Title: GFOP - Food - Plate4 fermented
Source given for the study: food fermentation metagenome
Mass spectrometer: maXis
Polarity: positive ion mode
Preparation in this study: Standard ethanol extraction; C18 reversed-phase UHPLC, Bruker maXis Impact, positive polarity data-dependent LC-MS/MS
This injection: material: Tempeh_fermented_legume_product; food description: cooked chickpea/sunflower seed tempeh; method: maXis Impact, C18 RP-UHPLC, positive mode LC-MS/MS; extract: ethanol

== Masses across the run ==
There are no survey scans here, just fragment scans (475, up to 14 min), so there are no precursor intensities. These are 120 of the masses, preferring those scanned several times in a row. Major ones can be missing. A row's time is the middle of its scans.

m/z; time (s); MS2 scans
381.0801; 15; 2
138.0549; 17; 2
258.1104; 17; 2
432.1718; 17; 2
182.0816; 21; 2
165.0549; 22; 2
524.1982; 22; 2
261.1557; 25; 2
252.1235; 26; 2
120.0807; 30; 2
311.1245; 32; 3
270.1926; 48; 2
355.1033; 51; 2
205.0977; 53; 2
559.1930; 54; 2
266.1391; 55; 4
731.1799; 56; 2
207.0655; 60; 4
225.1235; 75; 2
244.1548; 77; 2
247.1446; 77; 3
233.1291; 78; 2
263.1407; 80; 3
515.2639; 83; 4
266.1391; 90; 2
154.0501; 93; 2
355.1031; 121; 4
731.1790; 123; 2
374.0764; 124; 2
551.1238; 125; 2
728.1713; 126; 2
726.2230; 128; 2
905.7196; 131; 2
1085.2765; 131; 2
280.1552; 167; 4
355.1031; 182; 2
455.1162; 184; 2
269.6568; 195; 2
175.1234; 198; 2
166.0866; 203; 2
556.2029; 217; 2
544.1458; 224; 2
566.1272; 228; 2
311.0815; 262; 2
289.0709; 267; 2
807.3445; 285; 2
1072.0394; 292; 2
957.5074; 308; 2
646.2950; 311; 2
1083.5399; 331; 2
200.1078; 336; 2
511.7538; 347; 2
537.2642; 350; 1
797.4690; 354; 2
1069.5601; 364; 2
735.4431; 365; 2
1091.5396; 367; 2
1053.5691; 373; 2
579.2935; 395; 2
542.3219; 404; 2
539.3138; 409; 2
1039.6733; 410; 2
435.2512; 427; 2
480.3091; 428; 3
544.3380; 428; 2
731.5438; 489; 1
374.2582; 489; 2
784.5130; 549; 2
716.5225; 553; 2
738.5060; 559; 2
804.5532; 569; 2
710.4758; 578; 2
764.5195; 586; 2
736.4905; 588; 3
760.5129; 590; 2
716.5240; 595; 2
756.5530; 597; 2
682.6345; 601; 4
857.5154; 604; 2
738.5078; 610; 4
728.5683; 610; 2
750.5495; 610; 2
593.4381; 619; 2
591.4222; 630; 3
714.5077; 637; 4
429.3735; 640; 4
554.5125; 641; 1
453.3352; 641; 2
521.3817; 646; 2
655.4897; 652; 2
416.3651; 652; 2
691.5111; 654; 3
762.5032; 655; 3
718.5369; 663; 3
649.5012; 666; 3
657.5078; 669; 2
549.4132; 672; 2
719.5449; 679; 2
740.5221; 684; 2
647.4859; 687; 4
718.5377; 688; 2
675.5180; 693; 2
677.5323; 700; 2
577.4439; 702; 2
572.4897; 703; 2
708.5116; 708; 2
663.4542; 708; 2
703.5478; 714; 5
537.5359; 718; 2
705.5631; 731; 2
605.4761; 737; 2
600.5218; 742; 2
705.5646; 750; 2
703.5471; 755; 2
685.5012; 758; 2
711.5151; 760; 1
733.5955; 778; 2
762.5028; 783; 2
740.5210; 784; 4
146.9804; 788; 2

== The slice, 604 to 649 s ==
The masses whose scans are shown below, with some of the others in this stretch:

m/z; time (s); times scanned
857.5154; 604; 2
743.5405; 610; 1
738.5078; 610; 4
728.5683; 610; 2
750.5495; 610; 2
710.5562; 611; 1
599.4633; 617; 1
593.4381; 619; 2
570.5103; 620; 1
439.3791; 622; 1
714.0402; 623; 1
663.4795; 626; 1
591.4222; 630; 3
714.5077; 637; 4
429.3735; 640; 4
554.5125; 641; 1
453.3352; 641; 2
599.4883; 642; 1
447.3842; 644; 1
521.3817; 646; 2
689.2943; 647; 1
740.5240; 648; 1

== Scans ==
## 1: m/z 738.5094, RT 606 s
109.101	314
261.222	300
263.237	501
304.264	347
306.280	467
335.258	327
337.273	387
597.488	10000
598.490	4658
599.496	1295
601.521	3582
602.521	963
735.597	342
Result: Fragments are those of a phosphatidylethanolamine. Mass fits PE 36:5, C41H72NO8P, as [M+H]+. Sum composition; the individual chains are not resolved.
Peak assignments:
- 263.237 = C18H31O+
- 306.280 = C20H36NO+
- 597.488 = C39H65O4+
- 601.521 = C39H69O4+

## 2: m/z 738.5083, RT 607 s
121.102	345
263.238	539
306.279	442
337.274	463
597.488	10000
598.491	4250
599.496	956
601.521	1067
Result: PE 36:5, C41H72NO8P, [M+H]+; phosphatidylethanolamine by its class-specific fragments.
Peak assignments:
- 306.279 = C20H36NO+
- 337.274 = C21H37O3+
- 597.488 = C39H65O4+
- 601.521 = C39H69O4+

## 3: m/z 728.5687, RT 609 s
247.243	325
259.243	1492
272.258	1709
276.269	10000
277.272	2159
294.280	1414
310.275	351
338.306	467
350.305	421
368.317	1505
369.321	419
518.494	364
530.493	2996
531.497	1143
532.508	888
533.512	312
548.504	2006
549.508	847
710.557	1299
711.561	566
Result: Lipid HexCer 35:2;O3 (C41H77NO9, [M+H]+); chains and positions are not fixed. Estimated probability 0.96.
Peak assignments:
- 259.243 = C19H31+
- 272.258 = C16H34NO2+
- 276.269 = C19H34N+
- 294.280 = C19H36NO+
- 338.306 = C21H40NO2+
- 350.305 = C22H40NO2+
- 368.317 = C22H42NO3+
- 530.493 = C35H64NO2+
- 532.508 = C35H66NO2+
- 548.504 = C35H66NO3+
- 710.557 = C41H76NO8+ loss of H2O

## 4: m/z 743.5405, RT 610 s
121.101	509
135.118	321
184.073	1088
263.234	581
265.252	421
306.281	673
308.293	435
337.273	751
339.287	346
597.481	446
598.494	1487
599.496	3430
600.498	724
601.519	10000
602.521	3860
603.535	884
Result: Best ion formula, uncertain: C41H77NO8P+. What was isolated is the M+1 isotope of that ion. Estimated probability 0.78.

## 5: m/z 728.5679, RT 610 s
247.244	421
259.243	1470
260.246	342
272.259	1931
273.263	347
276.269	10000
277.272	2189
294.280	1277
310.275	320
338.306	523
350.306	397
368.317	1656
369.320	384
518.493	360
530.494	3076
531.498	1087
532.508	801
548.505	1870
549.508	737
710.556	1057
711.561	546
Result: Lipid HexCer 35:2;O3 (C41H77NO9, [M+H]+); chains and positions are not fixed. Estimated probability 0.96.
Peak assignments:
- 259.243 = C19H31+
- 272.259 = C16H34NO2+
- 276.269 = C19H34N+
- 294.280 = C19H36NO+
- 338.306 = C21H40NO2+
- 368.317 = C22H42NO3+
- 530.494 = C35H64NO2+
- 532.508 = C35H66NO2+
- 548.505 = C35H66NO3+
- 710.556 = C41H76NO8+ loss of H2O

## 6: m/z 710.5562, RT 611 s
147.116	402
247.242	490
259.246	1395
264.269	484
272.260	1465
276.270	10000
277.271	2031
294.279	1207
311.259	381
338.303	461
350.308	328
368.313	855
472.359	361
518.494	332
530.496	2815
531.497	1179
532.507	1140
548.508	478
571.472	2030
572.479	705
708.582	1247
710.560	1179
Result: Comes out with scan 3, and together they fit one molecule, C41H77NO9, as [M+H]+ there and [M+H-H2O]+ here. That would make the ion C41H76NO8+.

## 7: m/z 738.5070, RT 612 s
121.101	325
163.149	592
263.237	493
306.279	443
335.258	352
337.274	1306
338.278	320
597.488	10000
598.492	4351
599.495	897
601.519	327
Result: [M+H]+ of PE 36:5, C41H72NO8P (rule-based lipid annotation). Only the total of carbons and double bonds is known.
Peak assignments:
- 163.149 = C12H19+
- 263.237 = C18H31O+
- 306.279 = C20H36NO+
- 337.274 = C21H37O3+
- 597.488 = C39H65O4+

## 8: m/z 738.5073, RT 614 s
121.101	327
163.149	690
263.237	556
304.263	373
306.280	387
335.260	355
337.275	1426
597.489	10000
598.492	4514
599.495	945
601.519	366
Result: Fragments are those of a phosphatidylethanolamine. Mass fits PE 36:5, C41H72NO8P, as [M+H]+. Only the total of carbons and double bonds is known.
Peak assignments:
- 163.149 = C12H19+
- 263.237 = C18H31O+
- 337.275 = C21H37O3+
- 597.489 = C39H65O4+

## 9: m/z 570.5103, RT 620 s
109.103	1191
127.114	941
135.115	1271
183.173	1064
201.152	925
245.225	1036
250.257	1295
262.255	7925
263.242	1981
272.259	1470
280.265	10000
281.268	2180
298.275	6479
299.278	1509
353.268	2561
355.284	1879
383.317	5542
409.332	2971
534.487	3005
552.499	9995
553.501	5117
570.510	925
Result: Mass differences fit H2O to 552.499, 2 H2O to 534.487.

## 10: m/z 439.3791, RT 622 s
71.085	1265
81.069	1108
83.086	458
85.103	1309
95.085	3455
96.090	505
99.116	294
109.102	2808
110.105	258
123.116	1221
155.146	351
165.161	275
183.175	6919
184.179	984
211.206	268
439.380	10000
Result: Fragments with one fitting formula: 109.102 C8H13+, 95.085 C7H11+, 83.086 C6H11+, 81.069 C6H9+, 71.085 C5H11+.

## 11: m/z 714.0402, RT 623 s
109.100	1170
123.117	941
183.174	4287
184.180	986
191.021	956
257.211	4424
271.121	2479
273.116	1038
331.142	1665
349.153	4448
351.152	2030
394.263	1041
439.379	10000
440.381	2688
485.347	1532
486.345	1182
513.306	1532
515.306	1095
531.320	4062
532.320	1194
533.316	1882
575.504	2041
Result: Fragments with one fitting formula: 123.117 C9H15+.

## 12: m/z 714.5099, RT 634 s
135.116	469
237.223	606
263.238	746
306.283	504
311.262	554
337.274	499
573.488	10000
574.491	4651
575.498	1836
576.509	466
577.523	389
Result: Fragments are those of a phosphatidylethanolamine. Mass fits PE 34:3, C39H72NO8P, as [M+H]+. Only the total of carbons and double bonds is known.
Peak assignments:
- 135.116 = C10H15+
- 337.274 = C21H37O3+
- 573.488 = C37H65O4+

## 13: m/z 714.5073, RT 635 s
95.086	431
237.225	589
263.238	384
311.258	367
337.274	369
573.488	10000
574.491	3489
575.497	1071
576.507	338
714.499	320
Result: PE 34:3, C39H72NO8P, [M+H]+; phosphatidylethanolamine by its class-specific fragments. Sum composition; the individual chains are not resolved.
Peak assignments:
- 95.086 = C7H11+
- 573.488 = C37H65O4+
- 714.499 = C39H73NO8P+ (precursor)

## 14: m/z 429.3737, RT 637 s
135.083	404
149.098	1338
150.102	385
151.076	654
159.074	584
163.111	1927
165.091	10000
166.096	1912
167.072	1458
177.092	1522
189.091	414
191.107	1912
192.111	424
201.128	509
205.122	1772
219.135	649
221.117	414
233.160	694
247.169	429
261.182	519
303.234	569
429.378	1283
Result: The ion is C29H49O2+. A better scan would help confirm this. Estimated probability 0.96.
Peak assignments:
- 151.076 = C9H11O2+
- 163.111 = C11H15O+
- 165.091 = C10H13O2+
- 177.092 = C11H13O2+
- 189.091 = C12H13O2+
- 191.107 = C12H15O2+
- 201.128 = C14H17O+
- 205.122 = C13H17O2+
- 247.169 = C16H23O2+
Ranked candidates for C29H48O2 [M+H]+:
- Cc1c(C)c2c(c(C)c1O)CCC(C)(C=CCC(C)CCCC(C)CCCC(C)C)O2, p=0.23
- not listed, p=0.77

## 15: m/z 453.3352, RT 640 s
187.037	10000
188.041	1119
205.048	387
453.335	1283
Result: Best ion formula, uncertain: C28H46NaO3+. Estimated probability 0.58.
Peak assignments:
- 187.037 = C9H8NaO3+
- 453.335 = C28H46NaO3+ (precursor)
Ranked candidates for C28H46O3 [M+Na]+:
- Cc1c(O)cc2c(c1C=O)OC(C)(CCCC(C)CCCC(C)CCCC(C)C)CC2, p=0.11
- Cc1cc(O)c(C=O)c2c1OC(C)(CCCC(C)CCCC(C)CCCC(C)C)CC2, p=0.10
- CC(=O)c1c(O)ccc2c1OC(C)(CCCC(C)CCCC(C)CCCC(C)C)CC2, p=0.06
- CC(=O)c1cc2c(cc1O)OC(C)(CCCC(C)CCCC(C)CCCC(C)C)CC2, p=0.04
- not listed, p=0.69

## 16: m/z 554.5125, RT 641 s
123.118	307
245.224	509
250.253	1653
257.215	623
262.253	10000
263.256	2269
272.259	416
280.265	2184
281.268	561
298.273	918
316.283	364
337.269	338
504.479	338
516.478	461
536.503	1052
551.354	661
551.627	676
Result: Tentatively the lipid Cer 34:1;O3 (C34H67NO4, [M+H]+). Estimated probability 0.60.
Peak assignments:
- 250.253 = C17H32N+
- 262.253 = C18H32N+
- 272.259 = C16H34NO2+
- 298.273 = C18H36NO2+
- 536.503 = C34H66NO3+ loss of H2O

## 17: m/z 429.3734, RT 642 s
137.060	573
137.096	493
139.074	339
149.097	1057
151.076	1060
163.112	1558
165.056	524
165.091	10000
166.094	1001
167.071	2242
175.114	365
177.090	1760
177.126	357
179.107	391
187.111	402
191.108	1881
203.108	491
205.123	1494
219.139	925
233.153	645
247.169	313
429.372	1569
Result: Best ion formula, uncertain: C29H49O2+. Estimated probability 0.58.
Peak assignments:
- 137.060 = C8H9O2+
- 137.096 = C9H13O+
- 149.097 = C10H13O+
- 151.076 = C9H11O2+
- 163.112 = C11H15O+
- 165.091 = C10H13O2+
- 177.090 = C11H13O2+
- 187.111 = C13H15O+
- 191.108 = C12H15O2+
- 205.123 = C13H17O2+
- 219.139 = C14H19O2+
- 233.153 = C15H21O2+
- 429.372 = C29H49O2+ (precursor)

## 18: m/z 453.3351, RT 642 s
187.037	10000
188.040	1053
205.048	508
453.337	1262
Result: Best ion formula, uncertain: C28H46NaO3+. Estimated probability 0.58.
Peak assignments:
- 187.037 = C9H8NaO3+
- 453.337 = C28H46NaO3+ (precursor)
Ranked candidates for C28H46O3 [M+Na]+:
- Cc1c(O)cc2c(c1C=O)OC(C)(CCCC(C)CCCC(C)CCCC(C)C)CC2, p=0.11
- Cc1cc(O)c(C=O)c2c1OC(C)(CCCC(C)CCCC(C)CCCC(C)C)CC2, p=0.10
- CC(=O)c1c(O)ccc2c1OC(C)(CCCC(C)CCCC(C)CCCC(C)C)CC2, p=0.06
- CC(=O)c1cc2c(cc1O)OC(C)(CCCC(C)CCCC(C)CCCC(C)C)CC2, p=0.04
- not listed, p=0.69

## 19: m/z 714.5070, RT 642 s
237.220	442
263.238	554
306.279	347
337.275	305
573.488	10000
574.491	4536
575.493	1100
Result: Level 3: PE 34:3 | C39H72NO8P | [M+H]+.
Peak assignments:
- 263.238 = C18H31O+
- 573.488 = C37H65O4+

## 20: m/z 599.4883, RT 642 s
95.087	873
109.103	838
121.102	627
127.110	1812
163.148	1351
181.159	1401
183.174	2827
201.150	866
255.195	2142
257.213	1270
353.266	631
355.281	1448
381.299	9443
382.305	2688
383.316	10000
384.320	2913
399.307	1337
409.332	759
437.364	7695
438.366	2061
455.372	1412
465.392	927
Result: Fragments with one fitting formula: 163.148 C12H19+, 121.102 C9H13+.

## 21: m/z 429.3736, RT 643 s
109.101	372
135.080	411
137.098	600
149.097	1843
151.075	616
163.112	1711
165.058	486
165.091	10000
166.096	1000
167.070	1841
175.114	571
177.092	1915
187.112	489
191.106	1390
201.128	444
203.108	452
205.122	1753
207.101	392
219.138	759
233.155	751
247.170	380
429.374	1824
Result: Best ion formula, uncertain: C29H49O2+. Estimated probability 0.58.
Peak assignments:
- 135.080 = C9H11O+
- 149.097 = C10H13O+
- 151.075 = C9H11O2+
- 163.112 = C11H15O+
- 165.091 = C10H13O2+
- 177.092 = C11H13O2+
- 187.112 = C13H15O+
- 191.106 = C12H15O2+
- 201.128 = C14H17O+
- 205.122 = C13H17O2+
- 219.138 = C14H19O2+
- 429.374 = C29H49O2+ (precursor)

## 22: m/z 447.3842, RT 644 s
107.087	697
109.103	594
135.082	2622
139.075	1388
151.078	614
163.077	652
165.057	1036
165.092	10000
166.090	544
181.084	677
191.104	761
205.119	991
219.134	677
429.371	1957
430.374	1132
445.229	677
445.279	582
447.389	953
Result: Best ion formula, uncertain: C29H51O3+. Another ion of the same compound would help confirm this. Estimated probability 0.76.
Peak assignments:
- 139.075 = C8H11O2+
- 165.092 = C10H13O2+
- 429.371 = C29H49O2+ loss of H2O

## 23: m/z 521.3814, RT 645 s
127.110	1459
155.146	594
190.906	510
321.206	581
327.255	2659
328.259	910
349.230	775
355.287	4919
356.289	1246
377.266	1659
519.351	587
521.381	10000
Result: The ion is C29H54NaO6+. A better scan would help confirm this.

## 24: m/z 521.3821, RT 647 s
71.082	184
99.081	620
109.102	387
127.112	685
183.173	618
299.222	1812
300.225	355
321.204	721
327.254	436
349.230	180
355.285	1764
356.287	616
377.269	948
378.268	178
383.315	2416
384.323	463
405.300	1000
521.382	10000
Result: Ion C29H54NaO6+, likely [M+Na]+ of C29H54O6; structure open. Estimated probability 0.99.
Peak assignments:
- 99.081 = C6H11O+
- 109.102 = C8H13+
- 127.112 = C8H15O+
- 299.222 = C17H31O4+
- 321.204 = C17H30NaO4+
- 327.254 = C19H35O4+
- 355.285 = C21H39O4+
- 383.315 = C23H43O4+
- 405.300 = C23H42NaO4+
- 521.382 = C29H54NaO6+ (precursor)

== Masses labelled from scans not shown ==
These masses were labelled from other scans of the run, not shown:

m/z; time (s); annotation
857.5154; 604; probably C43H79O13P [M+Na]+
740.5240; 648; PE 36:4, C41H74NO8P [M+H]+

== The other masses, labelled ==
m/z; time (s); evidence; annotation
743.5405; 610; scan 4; perhaps an isotope peak of C41H77NO8P+
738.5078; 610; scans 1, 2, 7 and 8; PE 36:5, C41H72NO8P [M+H]+
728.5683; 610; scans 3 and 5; HexCer 35:2;O3, C41H77NO9 [M+H]+
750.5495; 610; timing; probably [M+Na]+ of the molecule that gives 728.5683 (HexCer 35:2;O3)
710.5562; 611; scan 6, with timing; probably [M+H-H2O]+ of the molecule that gives 728.5683 (HexCer 35:2;O3)
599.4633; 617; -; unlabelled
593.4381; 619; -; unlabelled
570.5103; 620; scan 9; unlabelled
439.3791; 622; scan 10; unlabelled
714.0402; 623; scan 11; unlabelled
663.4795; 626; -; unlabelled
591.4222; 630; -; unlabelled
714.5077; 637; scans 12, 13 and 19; PE 34:3, C39H72NO8P [M+H]+
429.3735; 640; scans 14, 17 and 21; probably C29H49O2+
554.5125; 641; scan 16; tentatively Cer 34:1;O3, C34H67NO4 [M+H]+
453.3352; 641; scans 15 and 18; tentatively C28H46NaO3+
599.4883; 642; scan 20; unlabelled
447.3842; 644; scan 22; tentatively C29H51O3+
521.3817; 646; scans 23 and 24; probably C29H54O6 [M+Na]+
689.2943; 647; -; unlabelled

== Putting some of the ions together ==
- At 610 s, 3 masses probably come from one molecule, HexCer 35:2;O3 (C41H77NO9): 728.5683 [M+H]+, 750.5495 [M+Na]+ and 710.5562 [M+H-H2O]+.